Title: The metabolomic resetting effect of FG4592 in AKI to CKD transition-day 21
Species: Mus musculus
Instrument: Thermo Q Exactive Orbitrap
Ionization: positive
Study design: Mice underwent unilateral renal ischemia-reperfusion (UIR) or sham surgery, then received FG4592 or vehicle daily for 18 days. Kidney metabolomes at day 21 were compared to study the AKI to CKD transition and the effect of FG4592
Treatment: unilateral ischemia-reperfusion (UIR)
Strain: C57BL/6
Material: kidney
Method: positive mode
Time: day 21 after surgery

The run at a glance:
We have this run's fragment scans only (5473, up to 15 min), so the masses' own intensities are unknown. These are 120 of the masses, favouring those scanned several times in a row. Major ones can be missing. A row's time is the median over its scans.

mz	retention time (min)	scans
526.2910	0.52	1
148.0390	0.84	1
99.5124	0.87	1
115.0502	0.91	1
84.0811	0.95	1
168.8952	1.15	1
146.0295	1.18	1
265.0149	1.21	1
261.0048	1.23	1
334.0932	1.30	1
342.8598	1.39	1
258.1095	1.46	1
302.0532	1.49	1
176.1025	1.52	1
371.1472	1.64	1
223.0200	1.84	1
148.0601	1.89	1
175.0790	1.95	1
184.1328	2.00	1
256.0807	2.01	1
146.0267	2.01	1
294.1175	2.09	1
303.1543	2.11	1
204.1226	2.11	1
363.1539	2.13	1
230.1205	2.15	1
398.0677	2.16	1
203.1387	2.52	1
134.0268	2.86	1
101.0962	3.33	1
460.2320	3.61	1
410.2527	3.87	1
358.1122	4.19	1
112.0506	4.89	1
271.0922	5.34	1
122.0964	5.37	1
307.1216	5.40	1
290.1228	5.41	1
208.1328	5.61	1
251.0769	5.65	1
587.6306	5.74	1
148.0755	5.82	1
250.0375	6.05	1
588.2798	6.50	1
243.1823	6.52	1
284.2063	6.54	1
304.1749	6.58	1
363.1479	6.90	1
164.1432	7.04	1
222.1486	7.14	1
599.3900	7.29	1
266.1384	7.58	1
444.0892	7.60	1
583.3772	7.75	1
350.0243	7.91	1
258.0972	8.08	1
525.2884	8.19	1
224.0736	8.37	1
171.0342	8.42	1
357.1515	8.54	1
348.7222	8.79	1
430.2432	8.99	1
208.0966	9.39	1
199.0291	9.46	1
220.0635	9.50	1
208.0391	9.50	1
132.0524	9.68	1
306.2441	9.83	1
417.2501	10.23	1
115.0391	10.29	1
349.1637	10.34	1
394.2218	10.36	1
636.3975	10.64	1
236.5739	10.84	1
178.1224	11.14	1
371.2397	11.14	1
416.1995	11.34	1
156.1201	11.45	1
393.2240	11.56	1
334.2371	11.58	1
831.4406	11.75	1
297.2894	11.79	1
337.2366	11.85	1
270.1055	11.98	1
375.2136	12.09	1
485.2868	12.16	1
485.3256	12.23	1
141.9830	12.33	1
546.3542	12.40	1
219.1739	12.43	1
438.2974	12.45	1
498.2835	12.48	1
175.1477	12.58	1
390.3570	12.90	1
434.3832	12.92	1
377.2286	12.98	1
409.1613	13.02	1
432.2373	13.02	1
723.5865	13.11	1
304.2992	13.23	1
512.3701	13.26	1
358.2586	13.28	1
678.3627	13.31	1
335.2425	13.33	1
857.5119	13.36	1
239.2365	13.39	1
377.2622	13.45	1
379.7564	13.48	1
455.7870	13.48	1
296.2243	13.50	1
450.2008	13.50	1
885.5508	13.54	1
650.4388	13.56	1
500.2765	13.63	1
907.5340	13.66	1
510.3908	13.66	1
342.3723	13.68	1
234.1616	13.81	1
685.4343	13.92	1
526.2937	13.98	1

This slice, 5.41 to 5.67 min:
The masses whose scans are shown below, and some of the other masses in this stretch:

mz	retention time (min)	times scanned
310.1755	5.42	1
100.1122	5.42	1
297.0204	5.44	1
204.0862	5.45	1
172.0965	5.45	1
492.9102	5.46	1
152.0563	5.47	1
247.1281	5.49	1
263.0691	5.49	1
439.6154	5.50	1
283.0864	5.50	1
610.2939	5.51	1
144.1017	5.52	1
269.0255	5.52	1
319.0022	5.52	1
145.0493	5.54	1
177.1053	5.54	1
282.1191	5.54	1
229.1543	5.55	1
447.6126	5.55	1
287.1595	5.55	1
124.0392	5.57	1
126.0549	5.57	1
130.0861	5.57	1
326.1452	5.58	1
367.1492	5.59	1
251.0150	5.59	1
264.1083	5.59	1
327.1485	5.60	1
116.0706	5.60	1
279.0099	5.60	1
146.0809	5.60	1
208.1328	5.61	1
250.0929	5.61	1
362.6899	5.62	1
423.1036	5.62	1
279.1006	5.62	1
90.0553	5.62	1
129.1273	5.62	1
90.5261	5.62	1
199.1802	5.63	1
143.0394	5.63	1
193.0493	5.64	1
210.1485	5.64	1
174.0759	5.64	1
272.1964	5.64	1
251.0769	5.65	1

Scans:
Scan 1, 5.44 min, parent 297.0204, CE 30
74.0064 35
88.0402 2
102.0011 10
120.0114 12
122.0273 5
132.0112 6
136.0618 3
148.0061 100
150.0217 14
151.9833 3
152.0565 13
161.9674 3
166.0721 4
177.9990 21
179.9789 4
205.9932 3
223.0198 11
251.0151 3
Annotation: Tentatively O=CNC(CSSCC(NC=O)C(=O)O)C(=O)O (C8H12N2O6S2, [M+H]+). Confidence 0.52. Class: Carboxylic acids and derivatives.
Chance of each structure for C8H12N2O6S2 [M+H]+:
- O=CNC(CSSCC(NC=O)C(=O)O)C(=O)O 0.52
- other 0.48
Assigned peaks:
- m/z 179.9789 C4H6NO3S2+
- m/z 177.9990 C5H8NO2S2+
- m/z 152.0565 C4H10NO5+
- m/z 150.0217 C4H8NO3S+
- m/z 148.0061 C4H6NO3S+
- m/z 132.0112 C4H6NO2S+
- m/z 122.0273 C3H8NO2S+
- m/z 120.0114 C3H6NO2S+
- m/z 102.0011 C3H4NOS+
- m/z 74.0064 C2H4NS+

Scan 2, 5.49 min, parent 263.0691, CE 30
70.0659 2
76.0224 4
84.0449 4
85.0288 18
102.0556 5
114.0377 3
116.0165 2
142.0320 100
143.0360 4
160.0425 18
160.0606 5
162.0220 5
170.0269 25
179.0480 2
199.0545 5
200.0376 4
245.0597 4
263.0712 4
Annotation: The ion is C9H15N2O5S+. Confidence 0.99. Class: Carboxylic acids and derivatives.
Chance of each structure for C9H16N2O6S [M+H-H2O]+:
- O=C(O)CCC(O)NC(CS)C(=O)NCC(=O)O (in silico) 0.16
- other 0.84
Assigned peaks:
- m/z 263.0712 C9H15N2O5S+ (precursor)
- m/z 200.0376 C8H10NO3S+
- m/z 199.0545 C8H11N2O2S+
- m/z 170.0269 C7H8NO2S+
- m/z 162.0220 C5H8NO3S+
- m/z 160.0606 C6H10NO4+
- m/z 160.0425 C6H10NO2S+
- m/z 142.0320 C6H8NOS+
- m/z 102.0556 C4H8NO2+
- m/z 85.0288 C4H5O2+
- m/z 84.0449 C4H6NO+

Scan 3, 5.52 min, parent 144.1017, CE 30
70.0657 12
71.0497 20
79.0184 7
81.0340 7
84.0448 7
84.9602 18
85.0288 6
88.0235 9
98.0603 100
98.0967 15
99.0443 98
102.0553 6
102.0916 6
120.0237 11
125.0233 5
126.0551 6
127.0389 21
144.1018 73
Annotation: The ion is C7H14NO2+. Confidence 0.99.
Assigned peaks:
- m/z 144.1018 C7H14NO2+ (precursor)
- m/z 102.0916 C5H12NO+
- m/z 102.0553 C4H8NO2+
- m/z 99.0443 C5H7O2+
- m/z 98.0967 C6H12N+
- m/z 98.0603 C5H8NO+
- m/z 85.0288 C4H5O2+
- m/z 84.0448 C4H6NO+
- m/z 81.0340 C5H5O+
- m/z 79.0184 C5H3O+
- m/z 71.0497 C4H7O+
- m/z 70.0657 C4H8N+

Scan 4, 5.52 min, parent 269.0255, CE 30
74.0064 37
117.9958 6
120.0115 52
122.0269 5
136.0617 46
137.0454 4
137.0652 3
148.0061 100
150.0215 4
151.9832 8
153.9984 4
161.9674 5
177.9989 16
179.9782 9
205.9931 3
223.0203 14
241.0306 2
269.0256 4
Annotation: Ion C7H13N2O5S2+, likely [M+H]+ of C7H12N2O5S2; structure open. Confidence 0.99. Class: Carboxylic acids and derivatives.
Chance of each structure for C7H12N2O5S2 [M+H]+:
- NC(CSSCC(NC=O)C(=O)O)C(=O)O (in silico) 0.16
- other 0.84
Assigned peaks:
- m/z 269.0256 C7H13N2O5S2+ (precursor)
- m/z 223.0203 C6H11N2O3S2+
- m/z 179.9782 C4H6NO3S2+
- m/z 177.9989 C5H8NO2S2+
- m/z 161.9674 C4H4NO2S2+
- m/z 153.9984 C3H8NO2S2+
- m/z 151.9832 C3H6NO2S2+
- m/z 150.0215 C4H8NO3S+
- m/z 148.0061 C4H6NO3S+
- m/z 136.0617 C4H10NO4+
- m/z 122.0269 C3H8NO2S+
- m/z 120.0115 C3H6NO2S+
- m/z 117.9958 C3H4NO2S+
- m/z 74.0064 C2H4NS+

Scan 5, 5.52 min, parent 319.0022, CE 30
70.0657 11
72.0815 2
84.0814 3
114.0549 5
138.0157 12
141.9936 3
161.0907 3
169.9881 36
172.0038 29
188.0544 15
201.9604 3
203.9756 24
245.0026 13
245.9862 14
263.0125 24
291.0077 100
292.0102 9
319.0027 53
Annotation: Elutes with scan 1, and together they fit one molecule, C8H12N2O6S2, as [M+H]+ there and [M+Na]+ here. So this ion is probably C8H12N2NaO6S2+.
Assigned peaks:
- m/z 319.0027 C8H12N2NaO6S2+ (precursor)
- m/z 291.0077 C7H12N2NaO5S2+
- m/z 245.9862 C6H9NNaO4S2+
- m/z 245.0026 C6H10N2NaO3S2+
- m/z 203.9756 C4H7NNaO3S2+
- m/z 172.0038 C4H7NNaO3S+
- m/z 169.9881 C4H5NNaO3S+
- m/z 138.0157 C4H5NNaO3+
- m/z 114.0549 C5H8NO2+
- m/z 70.0657 C4H8N+

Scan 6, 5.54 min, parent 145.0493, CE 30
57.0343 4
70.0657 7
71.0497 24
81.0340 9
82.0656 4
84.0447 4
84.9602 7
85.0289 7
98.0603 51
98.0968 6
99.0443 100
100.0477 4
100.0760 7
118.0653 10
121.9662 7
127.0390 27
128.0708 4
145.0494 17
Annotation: The ion is C6H9O4+. Confidence 1.00.
Assigned peaks:
- m/z 145.0494 C6H9O4+ (precursor)
- m/z 127.0390 C6H7O3+
- m/z 99.0443 C5H7O2+
- m/z 85.0289 C4H5O2+
- m/z 81.0340 C5H5O+
- m/z 71.0497 C4H7O+

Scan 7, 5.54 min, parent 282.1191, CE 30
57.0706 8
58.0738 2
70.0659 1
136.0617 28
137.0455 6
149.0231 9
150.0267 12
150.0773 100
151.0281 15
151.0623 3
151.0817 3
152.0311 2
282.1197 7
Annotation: The ion is C11H16N5O4+. Confidence 1.00. Class: Purine nucleosides.
Assigned peaks:
- m/z 282.1197 C11H16N5O4+ (precursor)
- m/z 150.0773 C6H8N5+
- m/z 149.0231 C8H5O3+
- m/z 137.0455 C5H5N4O+
- m/z 136.0617 C5H6N5+
- m/z 57.0706 C4H9+

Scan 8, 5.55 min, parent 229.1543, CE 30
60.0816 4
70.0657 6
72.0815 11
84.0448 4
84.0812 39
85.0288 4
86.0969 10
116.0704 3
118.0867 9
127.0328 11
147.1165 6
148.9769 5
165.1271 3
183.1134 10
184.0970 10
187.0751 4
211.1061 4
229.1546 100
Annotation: The ion is C11H21N2O3+. Confidence 0.94.
Chance of each structure for C11H17NO3 [M+NH4]+:
- isoproterenol, CC(C)NCC(O)c1ccc(O)c(O)c1 0.15
- other 0.85
Assigned peaks:
- m/z 229.1546 C11H21N2O3+ (precursor)
- m/z 184.0970 C9H14NO3+
- m/z 183.1134 C9H15N2O2+
- m/z 118.0867 C5H12NO2+
- m/z 116.0704 C5H10NO2+
- m/z 86.0969 C5H12N+
- m/z 85.0288 C4H5O2+
- m/z 84.0812 C5H10N+
- m/z 84.0448 C4H6NO+
- m/z 72.0815 C4H10N+
- m/z 70.0657 C4H8N+
- m/z 60.0816 C3H10N+

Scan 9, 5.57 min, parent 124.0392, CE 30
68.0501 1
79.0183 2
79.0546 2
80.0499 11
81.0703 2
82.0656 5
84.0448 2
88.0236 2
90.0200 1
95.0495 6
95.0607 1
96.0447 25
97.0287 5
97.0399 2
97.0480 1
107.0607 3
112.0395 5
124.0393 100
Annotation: The ion is C6H6NO2+. Confidence 1.00.
Assigned peaks:
- m/z 124.0393 C6H6NO2+ (precursor)
- m/z 97.0287 C5H5O2+
- m/z 96.0447 C5H6NO+
- m/z 80.0499 C5H6N+
- m/z 79.0183 C5H3O+
- m/z 68.0501 C4H6N+

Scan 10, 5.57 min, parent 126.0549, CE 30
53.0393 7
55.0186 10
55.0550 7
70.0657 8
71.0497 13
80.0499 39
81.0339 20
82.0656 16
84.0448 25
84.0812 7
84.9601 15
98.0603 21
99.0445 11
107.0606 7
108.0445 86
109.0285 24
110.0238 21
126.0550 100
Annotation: The ion is C6H8NO2+. Confidence 1.00.
Assigned peaks:
- m/z 126.0550 C6H8NO2+ (precursor)
- m/z 110.0238 C5H4NO2+
- m/z 109.0285 C6H5O2+
- m/z 108.0445 C6H6NO+
- m/z 99.0445 C5H7O2+
- m/z 98.0603 C5H8NO+
- m/z 84.0448 C4H6NO+
- m/z 82.0656 C5H8N+
- m/z 81.0339 C5H5O+
- m/z 80.0499 C5H6N+
- m/z 71.0497 C4H7O+
- m/z 70.0657 C4H8N+
- m/z 55.0550 C4H7+
- m/z 55.0186 C3H3O+
- m/z 53.0393 C4H5+

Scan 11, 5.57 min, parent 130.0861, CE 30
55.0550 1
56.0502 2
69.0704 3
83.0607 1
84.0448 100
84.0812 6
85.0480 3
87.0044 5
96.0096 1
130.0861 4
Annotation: The ion is C6H12NO2+. Confidence 1.00.
Assigned peaks:
- m/z 130.0861 C6H12NO2+ (precursor)
- m/z 84.0812 C5H10N+
- m/z 84.0448 C4H6NO+

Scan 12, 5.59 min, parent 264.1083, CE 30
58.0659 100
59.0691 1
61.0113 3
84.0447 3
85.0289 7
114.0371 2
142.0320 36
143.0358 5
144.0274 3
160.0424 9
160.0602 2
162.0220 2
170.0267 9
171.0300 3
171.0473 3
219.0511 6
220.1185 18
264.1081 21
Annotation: The ion is C11H14N5O3+. Another ion of the same compound would help confirm this. Confidence 0.94.
Assigned peaks:
- m/z 264.1081 C11H14N5O3+ (precursor)
- m/z 219.0511 C9H7N4O3+
- m/z 85.0289 C4H5O2+
- m/z 58.0659 C3H8N+

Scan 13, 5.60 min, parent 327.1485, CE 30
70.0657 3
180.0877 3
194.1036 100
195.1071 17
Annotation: Ion C13H20N5O5+, likely [M+H]+ of C13H19N5O5; structure open. Confidence 0.79. Class: Purine nucleosides. The selected precursor is its M+1 isotope peak.

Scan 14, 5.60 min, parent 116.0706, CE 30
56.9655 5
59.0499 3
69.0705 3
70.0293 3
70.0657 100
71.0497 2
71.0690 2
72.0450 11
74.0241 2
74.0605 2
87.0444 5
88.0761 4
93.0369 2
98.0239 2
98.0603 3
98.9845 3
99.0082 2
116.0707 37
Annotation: The ion is C5H10NO2+. Confidence 1.00. Class: Carboxylic acids and derivatives. May be an in-source fragment.
Assigned peaks:
- m/z 116.0707 C5H10NO2+ (precursor)
- m/z 88.0761 C4H10NO+
- m/z 87.0444 C4H7O2+
- m/z 72.0450 C3H6NO+
- m/z 70.0657 C4H8N+

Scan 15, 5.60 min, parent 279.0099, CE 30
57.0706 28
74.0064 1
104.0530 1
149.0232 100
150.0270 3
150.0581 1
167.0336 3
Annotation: The ion is C8H11N2O5S2+. Another ion of the same compound would help confirm this. Confidence 0.95.
Assigned peaks:
- m/z 149.0232 C8H5O3+
- m/z 57.0706 C4H9+

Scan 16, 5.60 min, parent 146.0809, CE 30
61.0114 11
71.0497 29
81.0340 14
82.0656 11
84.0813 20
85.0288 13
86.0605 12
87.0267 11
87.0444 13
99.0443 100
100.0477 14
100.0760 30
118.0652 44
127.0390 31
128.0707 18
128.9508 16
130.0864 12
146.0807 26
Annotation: The ion is C6H12NO3+. Confidence 0.98.
Assigned peaks:
- m/z 146.0807 C6H12NO3+ (precursor)
- m/z 128.0707 C6H10NO2+
- m/z 100.0760 C5H10NO+
- m/z 99.0443 C5H7O2+
- m/z 87.0444 C4H7O2+
- m/z 86.0605 C4H8NO+
- m/z 85.0288 C4H5O2+
- m/z 84.0813 C5H10N+
- m/z 82.0656 C5H8N+
- m/z 81.0340 C5H5O+
- m/z 71.0497 C4H7O+

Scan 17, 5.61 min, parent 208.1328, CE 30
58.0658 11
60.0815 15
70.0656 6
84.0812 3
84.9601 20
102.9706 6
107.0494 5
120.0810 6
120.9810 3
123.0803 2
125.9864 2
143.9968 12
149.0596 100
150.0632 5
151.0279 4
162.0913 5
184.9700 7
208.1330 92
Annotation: The ion is C12H18NO2+. Confidence 1.00.
Assigned peaks:
- m/z 208.1330 C12H18NO2+ (precursor)
- m/z 162.0913 C10H12NO+
- m/z 149.0596 C9H9O2+
- m/z 120.0810 C8H10N+
- m/z 107.0494 C7H7O+
- m/z 70.0656 C4H8N+
- m/z 60.0815 C3H10N+
- m/z 58.0658 C3H8N+

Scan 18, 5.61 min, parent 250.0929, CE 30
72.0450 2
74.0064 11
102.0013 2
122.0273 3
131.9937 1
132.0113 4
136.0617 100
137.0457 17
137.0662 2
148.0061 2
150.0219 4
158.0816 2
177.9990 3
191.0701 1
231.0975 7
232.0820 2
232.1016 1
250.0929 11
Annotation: The ion is C10H12N5O3+. Another ion of the same compound would help confirm this. Confidence 0.97.
Assigned peaks:
- m/z 250.0929 C10H12N5O3+ (precursor)
- m/z 137.0457 C5H5N4O+
- m/z 136.0617 C5H6N5+

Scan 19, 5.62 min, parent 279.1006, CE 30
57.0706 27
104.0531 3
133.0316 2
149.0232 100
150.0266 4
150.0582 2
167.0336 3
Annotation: Tentatively gamma-Glutamylmethionine, CSCCC(NC(=O)CCC(N)C(=O)O)C(=O)O or a related isomer (C10H18N2O5S, [M+H]+). The call may need more than this one scan. Confidence 0.58. The spectrum may be mixed.
Chance of each structure for C10H18N2O5S [M+H]+:
- gamma-Glutamylmethionine, CSCCC(NC(=O)CCC(N)C(=O)O)C(=O)O 0.35
- other 0.65
Assigned peaks:
- m/z 149.0232 C8H5O3+
- m/z 57.0706 C4H9+

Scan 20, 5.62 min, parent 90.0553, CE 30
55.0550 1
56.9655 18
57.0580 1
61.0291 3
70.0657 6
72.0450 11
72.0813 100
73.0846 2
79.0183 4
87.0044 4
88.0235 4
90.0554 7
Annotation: Ion C3H8NO2+, likely [M+H]+ of C3H7NO2; structure open. Much of the strong signal is not assigned to this ion. The spectrum may be mixed.

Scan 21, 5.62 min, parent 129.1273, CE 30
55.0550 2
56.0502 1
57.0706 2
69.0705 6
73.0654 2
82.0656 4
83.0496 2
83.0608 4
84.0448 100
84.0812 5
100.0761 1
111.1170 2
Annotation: Tentative composition C8H17O+. Another ion of the same compound would help confirm this. Much of the strong signal is not assigned to this ion. The spectrum may be mixed.

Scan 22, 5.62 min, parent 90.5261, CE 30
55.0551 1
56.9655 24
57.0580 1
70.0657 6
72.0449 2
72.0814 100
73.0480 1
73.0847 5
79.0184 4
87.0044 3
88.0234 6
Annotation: No confident match or formula. The spectrum may be mixed.

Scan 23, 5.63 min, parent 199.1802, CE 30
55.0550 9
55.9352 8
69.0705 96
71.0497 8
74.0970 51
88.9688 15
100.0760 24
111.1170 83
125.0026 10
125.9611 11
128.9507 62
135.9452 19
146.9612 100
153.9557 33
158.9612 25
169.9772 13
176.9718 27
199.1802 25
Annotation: Tentative composition C11H23N2O+. Much of the strong signal is not assigned to this ion. The spectrum may be mixed.

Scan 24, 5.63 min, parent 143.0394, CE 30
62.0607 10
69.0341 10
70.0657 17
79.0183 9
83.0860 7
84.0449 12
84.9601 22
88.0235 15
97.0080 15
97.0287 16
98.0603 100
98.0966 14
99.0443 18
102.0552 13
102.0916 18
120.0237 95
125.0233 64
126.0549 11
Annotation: Fragments with one fitting formula: 98.0603 C5H8NO+, 84.0449 C4H6NO+, 70.0657 C4H8N+, 69.0341 C4H5O+. Commonly read as 70.0657 (proline immonium), though other structures fit. The spectrum may be mixed.

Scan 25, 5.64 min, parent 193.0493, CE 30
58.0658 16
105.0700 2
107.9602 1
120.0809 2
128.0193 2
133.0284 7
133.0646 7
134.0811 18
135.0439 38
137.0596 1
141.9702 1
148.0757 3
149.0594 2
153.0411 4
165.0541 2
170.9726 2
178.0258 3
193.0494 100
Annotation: Ion C10H9O4+, likely [M+H]+ of C10H8O4; structure open. Confidence 0.74.
Assigned peaks:
- m/z 193.0494 C10H9O4+ (precursor)
- m/z 165.0541 C9H9O3+
- m/z 149.0594 C9H9O2+
- m/z 135.0439 C8H7O2+
- m/z 133.0284 C8H5O2+
- m/z 105.0700 C8H9+

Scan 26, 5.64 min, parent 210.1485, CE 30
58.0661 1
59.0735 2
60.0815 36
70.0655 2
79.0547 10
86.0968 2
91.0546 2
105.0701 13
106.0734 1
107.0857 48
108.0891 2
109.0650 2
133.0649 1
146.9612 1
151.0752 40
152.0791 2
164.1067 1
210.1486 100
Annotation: The ion is C12H20NO2+. Confidence 1.00.
Assigned peaks:
- m/z 210.1486 C12H20NO2+ (precursor)
- m/z 151.0752 C9H11O2+
- m/z 107.0857 C8H11+
- m/z 105.0701 C8H9+
- m/z 86.0968 C5H12N+
- m/z 79.0547 C6H7+
- m/z 70.0655 C4H8N+
- m/z 60.0815 C3H10N+

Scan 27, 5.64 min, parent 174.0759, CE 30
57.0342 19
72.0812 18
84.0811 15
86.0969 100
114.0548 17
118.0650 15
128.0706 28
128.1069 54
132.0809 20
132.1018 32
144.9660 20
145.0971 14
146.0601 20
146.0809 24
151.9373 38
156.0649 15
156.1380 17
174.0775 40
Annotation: The ion is C7H12NO4+. The spectrum may be mixed.

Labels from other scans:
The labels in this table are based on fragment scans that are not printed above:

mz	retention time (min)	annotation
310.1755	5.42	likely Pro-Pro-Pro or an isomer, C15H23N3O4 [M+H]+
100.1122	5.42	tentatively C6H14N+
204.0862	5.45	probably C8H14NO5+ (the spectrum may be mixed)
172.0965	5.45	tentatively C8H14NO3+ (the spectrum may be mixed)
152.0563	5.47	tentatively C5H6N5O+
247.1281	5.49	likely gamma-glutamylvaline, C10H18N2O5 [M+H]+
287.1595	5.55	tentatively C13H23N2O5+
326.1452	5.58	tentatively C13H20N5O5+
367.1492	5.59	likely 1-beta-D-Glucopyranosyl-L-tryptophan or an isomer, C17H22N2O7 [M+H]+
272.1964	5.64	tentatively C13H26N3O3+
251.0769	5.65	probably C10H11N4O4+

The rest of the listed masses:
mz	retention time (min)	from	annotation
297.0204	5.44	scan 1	tentatively O=CNC(CSSCC(NC=O)C(=O)O)C(=O)O, C8H12N2O6S2 [M+H]+
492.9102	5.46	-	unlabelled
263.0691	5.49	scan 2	C9H15N2O5S+
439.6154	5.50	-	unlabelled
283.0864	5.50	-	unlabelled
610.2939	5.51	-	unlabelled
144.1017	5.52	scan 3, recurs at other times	C7H14NO2+ (perhaps background, or a peak's tail)
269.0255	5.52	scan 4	probably C7H12N2O5S2 [M+H]+
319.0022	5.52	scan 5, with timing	probably [M+Na]+ of the molecule that gives 297.0204 (tentatively O=CNC(CSSCC(NC=O)C(=O)O)C(=O)O)
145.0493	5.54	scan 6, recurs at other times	C6H9O4+ (perhaps background, or a peak's tail)
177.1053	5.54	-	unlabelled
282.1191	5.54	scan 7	C11H16N5O4+
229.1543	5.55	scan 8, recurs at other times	C11H21N2O3+ (perhaps background, or a peak's tail)
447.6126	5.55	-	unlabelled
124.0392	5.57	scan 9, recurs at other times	C6H6NO2+ (perhaps background, or a peak's tail)
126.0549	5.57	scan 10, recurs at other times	C6H8NO2+ (perhaps background, or a peak's tail)
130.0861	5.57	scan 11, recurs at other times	C6H12NO2+ (perhaps background, or a peak's tail)
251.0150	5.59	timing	probably [M+H-H2O]+ of the molecule that gives 269.0255 (C7H12N2O5S2)
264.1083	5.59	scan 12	probably C11H14N5O3+
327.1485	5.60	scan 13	perhaps an isotope peak of C13H20N5O5+
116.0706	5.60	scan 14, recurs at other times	C5H10NO2+ (perhaps background, or a peak's tail)
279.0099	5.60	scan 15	probably C8H11N2O5S2+
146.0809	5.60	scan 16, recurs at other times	C6H12NO3+ (perhaps background, or a peak's tail)
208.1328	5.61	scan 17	C12H18NO2+
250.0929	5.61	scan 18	probably C10H12N5O3+
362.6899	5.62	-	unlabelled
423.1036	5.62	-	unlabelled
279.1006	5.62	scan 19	tentatively gamma-Glutamylmethionine or an isomer, C10H18N2O5S [M+H]+ (the spectrum may be mixed)
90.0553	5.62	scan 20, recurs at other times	probably C3H7NO2 [M+H]+ (the spectrum may be mixed) (perhaps background, or a peak's tail)
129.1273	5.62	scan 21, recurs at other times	tentatively C8H17O+ (the spectrum may be mixed) (perhaps background, or a peak's tail)
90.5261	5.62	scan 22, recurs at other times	unlabelled (perhaps background, or a peak's tail)
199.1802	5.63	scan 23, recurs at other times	tentatively C11H23N2O+ (the spectrum may be mixed) (perhaps background, or a peak's tail)
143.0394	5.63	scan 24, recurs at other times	unlabelled (perhaps background, or a peak's tail)
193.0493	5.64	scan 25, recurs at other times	probably C10H8O4 [M+H]+ (perhaps background, or a peak's tail)
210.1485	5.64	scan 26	C12H20NO2+
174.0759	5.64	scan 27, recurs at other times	probably C7H12NO4+ (the spectrum may be mixed) (perhaps background, or a peak's tail)

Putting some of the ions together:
- At 5.44 min, 2 masses probably come from one molecule, tentatively O=CNC(CSSCC(NC=O)C(=O)O)C(=O)O (C8H12N2O6S2): 297.0204 [M+H]+ and 319.0022 [M+Na]+.
- At 5.52 min, 2 masses probably come from one molecule, C7H12N2O5S2: 269.0255 [M+H]+ and 251.0150 [M+H-H2O]+.